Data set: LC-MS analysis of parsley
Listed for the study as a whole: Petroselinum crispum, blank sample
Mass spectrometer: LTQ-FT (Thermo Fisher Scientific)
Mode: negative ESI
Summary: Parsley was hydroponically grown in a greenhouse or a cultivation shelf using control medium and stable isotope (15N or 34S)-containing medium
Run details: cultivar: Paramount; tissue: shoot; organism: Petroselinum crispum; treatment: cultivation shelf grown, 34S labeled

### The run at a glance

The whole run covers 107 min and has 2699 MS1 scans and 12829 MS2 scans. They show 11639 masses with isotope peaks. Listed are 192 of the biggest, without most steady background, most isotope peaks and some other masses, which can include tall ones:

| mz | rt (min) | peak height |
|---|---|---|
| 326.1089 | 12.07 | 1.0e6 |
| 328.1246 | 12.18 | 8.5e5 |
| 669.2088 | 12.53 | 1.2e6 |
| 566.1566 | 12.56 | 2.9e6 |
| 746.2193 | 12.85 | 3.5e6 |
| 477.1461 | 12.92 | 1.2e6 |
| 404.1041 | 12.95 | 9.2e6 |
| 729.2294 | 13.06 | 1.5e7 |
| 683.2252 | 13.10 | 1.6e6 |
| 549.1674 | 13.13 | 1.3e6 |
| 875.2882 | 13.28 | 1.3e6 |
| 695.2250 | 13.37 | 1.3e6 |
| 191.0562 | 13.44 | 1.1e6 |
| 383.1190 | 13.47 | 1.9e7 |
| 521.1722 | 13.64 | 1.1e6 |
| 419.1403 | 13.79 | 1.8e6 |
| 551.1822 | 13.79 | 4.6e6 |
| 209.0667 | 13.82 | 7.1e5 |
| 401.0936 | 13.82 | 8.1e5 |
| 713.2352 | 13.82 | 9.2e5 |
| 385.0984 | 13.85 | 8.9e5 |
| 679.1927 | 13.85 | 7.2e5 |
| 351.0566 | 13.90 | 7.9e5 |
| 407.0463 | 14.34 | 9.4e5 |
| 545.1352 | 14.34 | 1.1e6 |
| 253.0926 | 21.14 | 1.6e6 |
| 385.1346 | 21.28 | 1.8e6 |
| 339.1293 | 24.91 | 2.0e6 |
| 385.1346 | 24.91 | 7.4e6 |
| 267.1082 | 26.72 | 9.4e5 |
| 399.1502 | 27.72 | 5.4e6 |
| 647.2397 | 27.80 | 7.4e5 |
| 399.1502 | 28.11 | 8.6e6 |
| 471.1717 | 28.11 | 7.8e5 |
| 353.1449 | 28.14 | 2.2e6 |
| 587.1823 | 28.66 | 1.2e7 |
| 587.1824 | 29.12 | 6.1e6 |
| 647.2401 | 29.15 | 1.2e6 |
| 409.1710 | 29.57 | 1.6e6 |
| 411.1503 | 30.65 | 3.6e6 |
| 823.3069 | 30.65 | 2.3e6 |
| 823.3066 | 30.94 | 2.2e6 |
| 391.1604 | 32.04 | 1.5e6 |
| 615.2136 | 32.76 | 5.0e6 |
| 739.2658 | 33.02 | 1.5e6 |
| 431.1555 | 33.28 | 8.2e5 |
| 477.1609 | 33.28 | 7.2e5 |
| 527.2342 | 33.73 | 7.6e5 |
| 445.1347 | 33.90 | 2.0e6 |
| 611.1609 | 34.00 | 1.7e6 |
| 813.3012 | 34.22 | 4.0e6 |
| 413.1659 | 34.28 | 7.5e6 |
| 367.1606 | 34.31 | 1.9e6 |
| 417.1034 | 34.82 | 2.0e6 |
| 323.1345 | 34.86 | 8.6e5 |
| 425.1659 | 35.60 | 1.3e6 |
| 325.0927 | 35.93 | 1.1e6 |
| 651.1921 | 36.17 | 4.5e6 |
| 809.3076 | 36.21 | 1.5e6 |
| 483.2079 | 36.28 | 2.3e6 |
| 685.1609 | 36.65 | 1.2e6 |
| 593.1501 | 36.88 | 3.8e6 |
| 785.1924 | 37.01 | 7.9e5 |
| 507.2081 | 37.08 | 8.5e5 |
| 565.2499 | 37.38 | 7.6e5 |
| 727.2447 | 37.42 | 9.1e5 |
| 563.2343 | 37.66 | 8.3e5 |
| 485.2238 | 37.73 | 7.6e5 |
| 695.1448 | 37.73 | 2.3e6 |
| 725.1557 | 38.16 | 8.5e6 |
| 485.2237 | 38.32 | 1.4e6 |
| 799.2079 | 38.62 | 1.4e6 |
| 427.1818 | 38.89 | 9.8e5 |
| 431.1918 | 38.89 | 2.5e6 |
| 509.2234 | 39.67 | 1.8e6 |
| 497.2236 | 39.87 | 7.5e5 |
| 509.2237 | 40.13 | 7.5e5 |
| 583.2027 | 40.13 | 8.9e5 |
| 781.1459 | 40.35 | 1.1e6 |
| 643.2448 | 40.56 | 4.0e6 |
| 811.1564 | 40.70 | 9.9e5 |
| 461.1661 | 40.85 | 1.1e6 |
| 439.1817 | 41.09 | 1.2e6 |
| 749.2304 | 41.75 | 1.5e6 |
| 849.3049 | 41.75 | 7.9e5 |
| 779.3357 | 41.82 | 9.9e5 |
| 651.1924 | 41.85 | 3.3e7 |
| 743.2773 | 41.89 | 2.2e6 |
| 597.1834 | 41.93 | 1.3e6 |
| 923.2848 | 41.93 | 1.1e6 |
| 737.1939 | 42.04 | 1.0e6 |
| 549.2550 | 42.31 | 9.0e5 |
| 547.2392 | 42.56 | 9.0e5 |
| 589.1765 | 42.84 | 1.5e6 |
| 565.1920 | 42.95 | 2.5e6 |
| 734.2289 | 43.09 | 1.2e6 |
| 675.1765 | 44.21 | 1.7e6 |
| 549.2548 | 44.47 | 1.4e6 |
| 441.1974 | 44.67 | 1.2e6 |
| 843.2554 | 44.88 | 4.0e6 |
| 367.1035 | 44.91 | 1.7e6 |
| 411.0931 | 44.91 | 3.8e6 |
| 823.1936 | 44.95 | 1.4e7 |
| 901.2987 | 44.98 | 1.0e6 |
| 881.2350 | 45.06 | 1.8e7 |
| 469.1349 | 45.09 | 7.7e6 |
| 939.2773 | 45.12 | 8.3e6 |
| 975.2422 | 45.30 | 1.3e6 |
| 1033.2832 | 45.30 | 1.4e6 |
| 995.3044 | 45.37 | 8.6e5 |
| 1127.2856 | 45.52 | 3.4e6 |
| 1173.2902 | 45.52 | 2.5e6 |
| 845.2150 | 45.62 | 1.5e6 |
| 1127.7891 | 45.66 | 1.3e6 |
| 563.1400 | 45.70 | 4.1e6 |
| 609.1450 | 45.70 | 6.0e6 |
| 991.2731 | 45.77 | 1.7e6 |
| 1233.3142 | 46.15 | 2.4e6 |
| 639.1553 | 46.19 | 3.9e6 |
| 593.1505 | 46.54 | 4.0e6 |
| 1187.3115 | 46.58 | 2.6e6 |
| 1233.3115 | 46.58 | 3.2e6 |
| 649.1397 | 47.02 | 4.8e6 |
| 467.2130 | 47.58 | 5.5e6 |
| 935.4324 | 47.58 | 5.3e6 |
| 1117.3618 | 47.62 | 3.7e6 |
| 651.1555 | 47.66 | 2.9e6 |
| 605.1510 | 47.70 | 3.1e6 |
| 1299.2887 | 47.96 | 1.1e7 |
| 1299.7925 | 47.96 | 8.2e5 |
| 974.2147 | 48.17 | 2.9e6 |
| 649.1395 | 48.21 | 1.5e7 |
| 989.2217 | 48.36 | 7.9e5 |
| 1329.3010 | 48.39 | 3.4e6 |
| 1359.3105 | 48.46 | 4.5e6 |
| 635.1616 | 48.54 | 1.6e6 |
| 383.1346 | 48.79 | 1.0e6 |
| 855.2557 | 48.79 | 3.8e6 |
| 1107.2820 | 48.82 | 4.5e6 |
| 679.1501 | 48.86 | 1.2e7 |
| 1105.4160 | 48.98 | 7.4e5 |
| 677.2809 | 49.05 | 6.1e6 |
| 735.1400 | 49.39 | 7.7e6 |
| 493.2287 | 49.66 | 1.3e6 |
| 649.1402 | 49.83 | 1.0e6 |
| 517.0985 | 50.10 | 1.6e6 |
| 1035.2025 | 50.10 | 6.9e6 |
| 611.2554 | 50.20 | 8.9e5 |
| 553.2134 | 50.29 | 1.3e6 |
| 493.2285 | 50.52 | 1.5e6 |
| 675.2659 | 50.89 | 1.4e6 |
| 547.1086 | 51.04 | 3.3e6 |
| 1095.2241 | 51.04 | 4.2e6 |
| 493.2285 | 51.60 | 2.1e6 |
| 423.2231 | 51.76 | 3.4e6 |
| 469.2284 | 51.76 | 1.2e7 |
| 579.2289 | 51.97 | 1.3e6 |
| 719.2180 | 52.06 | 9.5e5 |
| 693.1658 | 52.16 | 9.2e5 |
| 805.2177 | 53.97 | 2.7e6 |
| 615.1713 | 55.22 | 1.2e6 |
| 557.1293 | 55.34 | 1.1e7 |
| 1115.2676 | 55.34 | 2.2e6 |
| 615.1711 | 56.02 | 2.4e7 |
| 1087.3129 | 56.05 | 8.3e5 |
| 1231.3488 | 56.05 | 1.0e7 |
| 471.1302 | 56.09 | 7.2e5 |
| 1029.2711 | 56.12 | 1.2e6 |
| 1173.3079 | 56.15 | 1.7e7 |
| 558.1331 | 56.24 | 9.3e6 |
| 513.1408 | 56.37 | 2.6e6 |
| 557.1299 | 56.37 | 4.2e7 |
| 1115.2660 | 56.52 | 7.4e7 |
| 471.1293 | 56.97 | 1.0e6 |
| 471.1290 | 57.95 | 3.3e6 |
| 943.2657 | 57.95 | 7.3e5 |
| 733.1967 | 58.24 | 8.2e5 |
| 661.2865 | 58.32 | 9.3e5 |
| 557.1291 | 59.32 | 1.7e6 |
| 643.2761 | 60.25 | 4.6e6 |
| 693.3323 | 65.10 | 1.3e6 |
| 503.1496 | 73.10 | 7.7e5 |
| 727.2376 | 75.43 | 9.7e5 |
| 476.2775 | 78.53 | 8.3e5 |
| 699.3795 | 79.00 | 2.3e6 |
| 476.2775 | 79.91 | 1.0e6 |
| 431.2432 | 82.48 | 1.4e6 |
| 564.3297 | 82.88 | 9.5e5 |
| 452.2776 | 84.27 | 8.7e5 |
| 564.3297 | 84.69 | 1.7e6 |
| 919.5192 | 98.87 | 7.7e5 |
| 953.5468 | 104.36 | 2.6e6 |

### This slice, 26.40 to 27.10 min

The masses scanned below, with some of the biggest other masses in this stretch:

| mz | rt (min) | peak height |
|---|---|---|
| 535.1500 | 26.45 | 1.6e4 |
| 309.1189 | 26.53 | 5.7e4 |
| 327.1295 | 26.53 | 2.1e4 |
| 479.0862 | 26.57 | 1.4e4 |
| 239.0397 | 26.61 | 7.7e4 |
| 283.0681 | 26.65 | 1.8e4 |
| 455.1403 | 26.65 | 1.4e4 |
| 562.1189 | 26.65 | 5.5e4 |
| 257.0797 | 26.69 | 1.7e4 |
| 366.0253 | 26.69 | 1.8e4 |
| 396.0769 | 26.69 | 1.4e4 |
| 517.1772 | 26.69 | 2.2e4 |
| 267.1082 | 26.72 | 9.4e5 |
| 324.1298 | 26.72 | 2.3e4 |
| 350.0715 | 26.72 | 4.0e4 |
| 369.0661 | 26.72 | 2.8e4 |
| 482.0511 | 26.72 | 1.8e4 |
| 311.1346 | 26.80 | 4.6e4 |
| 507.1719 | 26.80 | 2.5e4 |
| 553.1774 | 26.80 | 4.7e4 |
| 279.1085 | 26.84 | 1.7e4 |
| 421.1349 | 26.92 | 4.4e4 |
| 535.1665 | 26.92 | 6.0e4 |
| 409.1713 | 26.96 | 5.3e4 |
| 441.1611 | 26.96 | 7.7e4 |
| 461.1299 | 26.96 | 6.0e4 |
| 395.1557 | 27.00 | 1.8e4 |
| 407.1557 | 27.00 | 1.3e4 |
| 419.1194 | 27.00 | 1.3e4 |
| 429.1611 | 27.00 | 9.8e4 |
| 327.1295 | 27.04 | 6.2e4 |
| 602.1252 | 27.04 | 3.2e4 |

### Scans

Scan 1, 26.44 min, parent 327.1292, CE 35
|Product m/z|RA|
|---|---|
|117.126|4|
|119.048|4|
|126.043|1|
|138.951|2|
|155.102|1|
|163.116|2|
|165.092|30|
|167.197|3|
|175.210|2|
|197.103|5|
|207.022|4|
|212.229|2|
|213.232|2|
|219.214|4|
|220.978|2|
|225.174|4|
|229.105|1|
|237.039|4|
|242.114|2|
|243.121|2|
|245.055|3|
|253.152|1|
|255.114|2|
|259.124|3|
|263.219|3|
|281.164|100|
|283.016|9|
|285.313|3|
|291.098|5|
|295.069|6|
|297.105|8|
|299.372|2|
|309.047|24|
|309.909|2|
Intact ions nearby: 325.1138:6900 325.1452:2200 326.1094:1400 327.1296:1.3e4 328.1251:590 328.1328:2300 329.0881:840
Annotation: Tentative composition C12H23O10-. Another ion of the same compound would help confirm this. Some main peaks are unassigned, so the spectrum may be mixed.

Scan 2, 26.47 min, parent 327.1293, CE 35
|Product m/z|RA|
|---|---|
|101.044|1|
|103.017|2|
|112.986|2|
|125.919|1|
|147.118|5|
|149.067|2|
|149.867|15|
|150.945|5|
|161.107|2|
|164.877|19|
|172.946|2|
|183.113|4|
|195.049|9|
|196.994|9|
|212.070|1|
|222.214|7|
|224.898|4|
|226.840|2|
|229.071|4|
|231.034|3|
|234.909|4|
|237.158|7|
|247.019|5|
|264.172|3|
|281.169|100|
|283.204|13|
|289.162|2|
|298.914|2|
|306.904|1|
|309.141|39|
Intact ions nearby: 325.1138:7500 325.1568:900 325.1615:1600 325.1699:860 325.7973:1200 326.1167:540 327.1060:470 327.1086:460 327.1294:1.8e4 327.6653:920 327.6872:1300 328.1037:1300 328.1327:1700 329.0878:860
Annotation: Tentative composition C12H23O10-. Another ion of the same compound would help confirm this. Some main peaks are unassigned, so the spectrum may be mixed.

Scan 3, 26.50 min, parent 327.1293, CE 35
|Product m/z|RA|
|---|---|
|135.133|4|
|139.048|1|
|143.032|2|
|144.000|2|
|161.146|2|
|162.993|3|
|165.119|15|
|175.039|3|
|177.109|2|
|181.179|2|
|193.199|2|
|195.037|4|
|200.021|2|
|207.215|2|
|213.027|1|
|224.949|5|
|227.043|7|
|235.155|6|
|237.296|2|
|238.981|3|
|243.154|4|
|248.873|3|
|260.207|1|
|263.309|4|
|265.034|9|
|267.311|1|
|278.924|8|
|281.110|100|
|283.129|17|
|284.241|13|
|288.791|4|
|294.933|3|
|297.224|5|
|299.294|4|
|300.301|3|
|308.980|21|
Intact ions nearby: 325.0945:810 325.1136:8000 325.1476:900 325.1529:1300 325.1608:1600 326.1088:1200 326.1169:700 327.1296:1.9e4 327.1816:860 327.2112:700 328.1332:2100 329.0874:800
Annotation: Tentative composition C12H23O10-. Another ion of the same compound would help confirm this. Some main peaks are unassigned, so the spectrum may be mixed.

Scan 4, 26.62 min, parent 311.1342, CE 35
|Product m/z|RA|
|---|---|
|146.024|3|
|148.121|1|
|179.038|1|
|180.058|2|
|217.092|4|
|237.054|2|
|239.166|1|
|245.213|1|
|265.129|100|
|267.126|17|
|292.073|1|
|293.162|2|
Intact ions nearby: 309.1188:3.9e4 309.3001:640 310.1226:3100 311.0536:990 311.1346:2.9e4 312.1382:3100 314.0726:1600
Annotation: Precursor loses CH2O2 to 265.129. Tentative composition C12H23O9-. Estimated probability 0.65.

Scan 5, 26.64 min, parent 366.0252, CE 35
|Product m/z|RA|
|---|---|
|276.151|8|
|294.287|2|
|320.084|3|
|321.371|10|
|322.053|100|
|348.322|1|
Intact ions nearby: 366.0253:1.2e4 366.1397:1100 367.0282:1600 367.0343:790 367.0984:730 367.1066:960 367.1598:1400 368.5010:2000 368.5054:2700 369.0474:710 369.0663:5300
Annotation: Formula candidates: C10H12N3O10S- 0.13.

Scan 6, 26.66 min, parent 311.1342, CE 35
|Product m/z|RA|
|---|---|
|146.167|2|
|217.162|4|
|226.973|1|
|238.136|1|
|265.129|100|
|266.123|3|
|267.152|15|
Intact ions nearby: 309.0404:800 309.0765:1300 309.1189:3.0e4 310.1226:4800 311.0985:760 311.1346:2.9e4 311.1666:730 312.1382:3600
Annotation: Precursor loses CH2O2 to 265.129. Tentative composition C12H23O9-. Estimated probability 0.73.

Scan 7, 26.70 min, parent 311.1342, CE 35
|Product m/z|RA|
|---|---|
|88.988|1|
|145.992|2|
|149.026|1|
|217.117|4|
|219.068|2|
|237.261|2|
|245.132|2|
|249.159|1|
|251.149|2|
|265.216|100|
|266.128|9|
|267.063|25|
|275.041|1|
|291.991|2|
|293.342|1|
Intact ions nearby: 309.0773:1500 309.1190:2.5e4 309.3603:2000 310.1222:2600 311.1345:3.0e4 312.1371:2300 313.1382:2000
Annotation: Tentative composition C12H23O9-. This scan alone may not settle the call. Some main peaks are unassigned, so the spectrum may be mixed.

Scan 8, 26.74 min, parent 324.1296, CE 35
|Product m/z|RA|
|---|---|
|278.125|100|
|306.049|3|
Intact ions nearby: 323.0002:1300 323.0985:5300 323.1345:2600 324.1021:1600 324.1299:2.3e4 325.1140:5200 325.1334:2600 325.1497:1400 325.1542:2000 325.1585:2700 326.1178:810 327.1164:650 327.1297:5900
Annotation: Precursor loses CH2O2 to 278.125. The ion is C12H22NO9-. Estimated probability 0.94.

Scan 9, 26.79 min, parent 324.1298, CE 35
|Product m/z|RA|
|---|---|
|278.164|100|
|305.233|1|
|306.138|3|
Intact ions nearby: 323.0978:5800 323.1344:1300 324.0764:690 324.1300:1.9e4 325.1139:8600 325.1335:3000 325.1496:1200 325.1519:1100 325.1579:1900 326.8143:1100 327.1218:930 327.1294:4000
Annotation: The ion is C12H22NO9-. This scan alone may not settle the call. Some main peaks are unassigned, so the spectrum may be mixed.

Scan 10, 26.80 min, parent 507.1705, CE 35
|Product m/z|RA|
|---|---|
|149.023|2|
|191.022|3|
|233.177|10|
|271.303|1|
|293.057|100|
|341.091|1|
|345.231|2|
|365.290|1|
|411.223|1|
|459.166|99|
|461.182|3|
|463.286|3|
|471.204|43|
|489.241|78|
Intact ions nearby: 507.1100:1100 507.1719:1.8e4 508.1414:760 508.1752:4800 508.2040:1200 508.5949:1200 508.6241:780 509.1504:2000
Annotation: Tentative composition C19H30F3O12-. Another ion of the same compound would help confirm this. Some main peaks are unassigned, so the spectrum may be mixed.

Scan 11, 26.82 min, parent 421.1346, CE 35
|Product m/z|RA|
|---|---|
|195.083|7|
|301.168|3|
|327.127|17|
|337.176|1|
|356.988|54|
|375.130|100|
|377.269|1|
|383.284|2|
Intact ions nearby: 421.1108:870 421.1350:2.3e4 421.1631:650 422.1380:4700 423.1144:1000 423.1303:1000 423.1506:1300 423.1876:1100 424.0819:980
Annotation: Precursor loses CH2O2 to 375.130. Tentative composition C17H25O12-. Estimated probability 0.83.

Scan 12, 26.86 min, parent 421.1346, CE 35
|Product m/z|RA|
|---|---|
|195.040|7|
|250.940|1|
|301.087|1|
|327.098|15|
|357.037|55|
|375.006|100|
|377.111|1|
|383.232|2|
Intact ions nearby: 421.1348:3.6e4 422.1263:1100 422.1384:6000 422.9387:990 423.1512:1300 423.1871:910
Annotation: Tentative composition C17H25O12-. This scan alone may not settle the call. Some main peaks are unassigned, so the spectrum may be mixed.

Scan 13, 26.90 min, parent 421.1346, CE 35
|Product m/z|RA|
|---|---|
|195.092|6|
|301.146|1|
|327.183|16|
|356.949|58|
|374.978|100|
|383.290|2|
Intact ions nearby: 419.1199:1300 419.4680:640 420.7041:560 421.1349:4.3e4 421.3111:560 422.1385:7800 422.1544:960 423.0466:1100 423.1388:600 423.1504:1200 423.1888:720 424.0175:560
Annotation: Tentative composition C17H25O12-. This scan alone may not settle the call. Some main peaks are unassigned, so the spectrum may be mixed.

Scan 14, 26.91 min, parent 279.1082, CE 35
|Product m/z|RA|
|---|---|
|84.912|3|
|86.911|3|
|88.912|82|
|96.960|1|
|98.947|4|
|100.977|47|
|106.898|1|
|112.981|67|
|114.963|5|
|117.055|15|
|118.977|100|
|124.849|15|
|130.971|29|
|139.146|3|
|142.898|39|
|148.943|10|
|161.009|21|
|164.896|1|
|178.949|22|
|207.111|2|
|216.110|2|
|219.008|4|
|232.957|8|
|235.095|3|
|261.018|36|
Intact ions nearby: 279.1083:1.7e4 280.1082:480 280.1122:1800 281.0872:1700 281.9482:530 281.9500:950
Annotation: Precursor loses C6H10O5 to 117.055.

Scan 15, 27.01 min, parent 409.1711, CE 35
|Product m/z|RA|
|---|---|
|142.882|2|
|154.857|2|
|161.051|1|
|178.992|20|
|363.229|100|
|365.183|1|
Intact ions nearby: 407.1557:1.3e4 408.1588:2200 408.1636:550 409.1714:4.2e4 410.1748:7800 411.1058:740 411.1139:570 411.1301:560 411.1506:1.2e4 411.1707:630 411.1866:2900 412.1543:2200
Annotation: The ion is C17H29O11-. This scan alone may not settle the call. Some main peaks are unassigned, so the spectrum may be mixed.

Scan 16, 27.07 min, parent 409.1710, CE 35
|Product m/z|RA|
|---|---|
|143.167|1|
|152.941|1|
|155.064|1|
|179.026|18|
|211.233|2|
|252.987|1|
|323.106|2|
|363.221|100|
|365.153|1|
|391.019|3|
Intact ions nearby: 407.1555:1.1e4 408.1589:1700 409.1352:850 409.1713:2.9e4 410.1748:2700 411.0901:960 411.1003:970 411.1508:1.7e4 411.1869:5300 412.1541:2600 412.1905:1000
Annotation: The ion is C17H29O11-. This scan alone may not settle the call. Some main peaks are unassigned, so the spectrum may be mixed.

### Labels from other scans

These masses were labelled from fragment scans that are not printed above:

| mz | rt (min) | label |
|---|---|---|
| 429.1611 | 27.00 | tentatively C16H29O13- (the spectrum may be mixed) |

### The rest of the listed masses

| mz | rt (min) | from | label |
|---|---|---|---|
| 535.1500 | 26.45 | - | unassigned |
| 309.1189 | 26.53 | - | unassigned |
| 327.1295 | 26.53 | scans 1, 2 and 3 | tentatively C12H23O10- (the spectrum may be mixed) |
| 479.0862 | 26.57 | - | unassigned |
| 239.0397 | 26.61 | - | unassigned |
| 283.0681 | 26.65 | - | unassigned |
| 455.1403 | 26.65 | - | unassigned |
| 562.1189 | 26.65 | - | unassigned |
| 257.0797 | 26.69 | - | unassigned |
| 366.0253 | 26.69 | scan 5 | unassigned |
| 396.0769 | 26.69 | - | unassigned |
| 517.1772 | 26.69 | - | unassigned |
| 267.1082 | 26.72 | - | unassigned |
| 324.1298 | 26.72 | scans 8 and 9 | C12H22NO9- |
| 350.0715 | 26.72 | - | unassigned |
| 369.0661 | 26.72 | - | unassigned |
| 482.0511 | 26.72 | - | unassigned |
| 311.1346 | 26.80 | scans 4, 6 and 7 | tentatively C12H23O9- |
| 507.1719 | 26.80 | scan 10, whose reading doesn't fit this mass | unassigned |
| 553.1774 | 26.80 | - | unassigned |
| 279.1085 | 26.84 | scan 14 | unassigned |
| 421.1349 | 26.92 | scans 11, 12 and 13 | tentatively C17H25O12- |
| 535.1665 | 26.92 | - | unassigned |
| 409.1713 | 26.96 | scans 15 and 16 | probably C17H29O11- (the spectrum may be mixed) |
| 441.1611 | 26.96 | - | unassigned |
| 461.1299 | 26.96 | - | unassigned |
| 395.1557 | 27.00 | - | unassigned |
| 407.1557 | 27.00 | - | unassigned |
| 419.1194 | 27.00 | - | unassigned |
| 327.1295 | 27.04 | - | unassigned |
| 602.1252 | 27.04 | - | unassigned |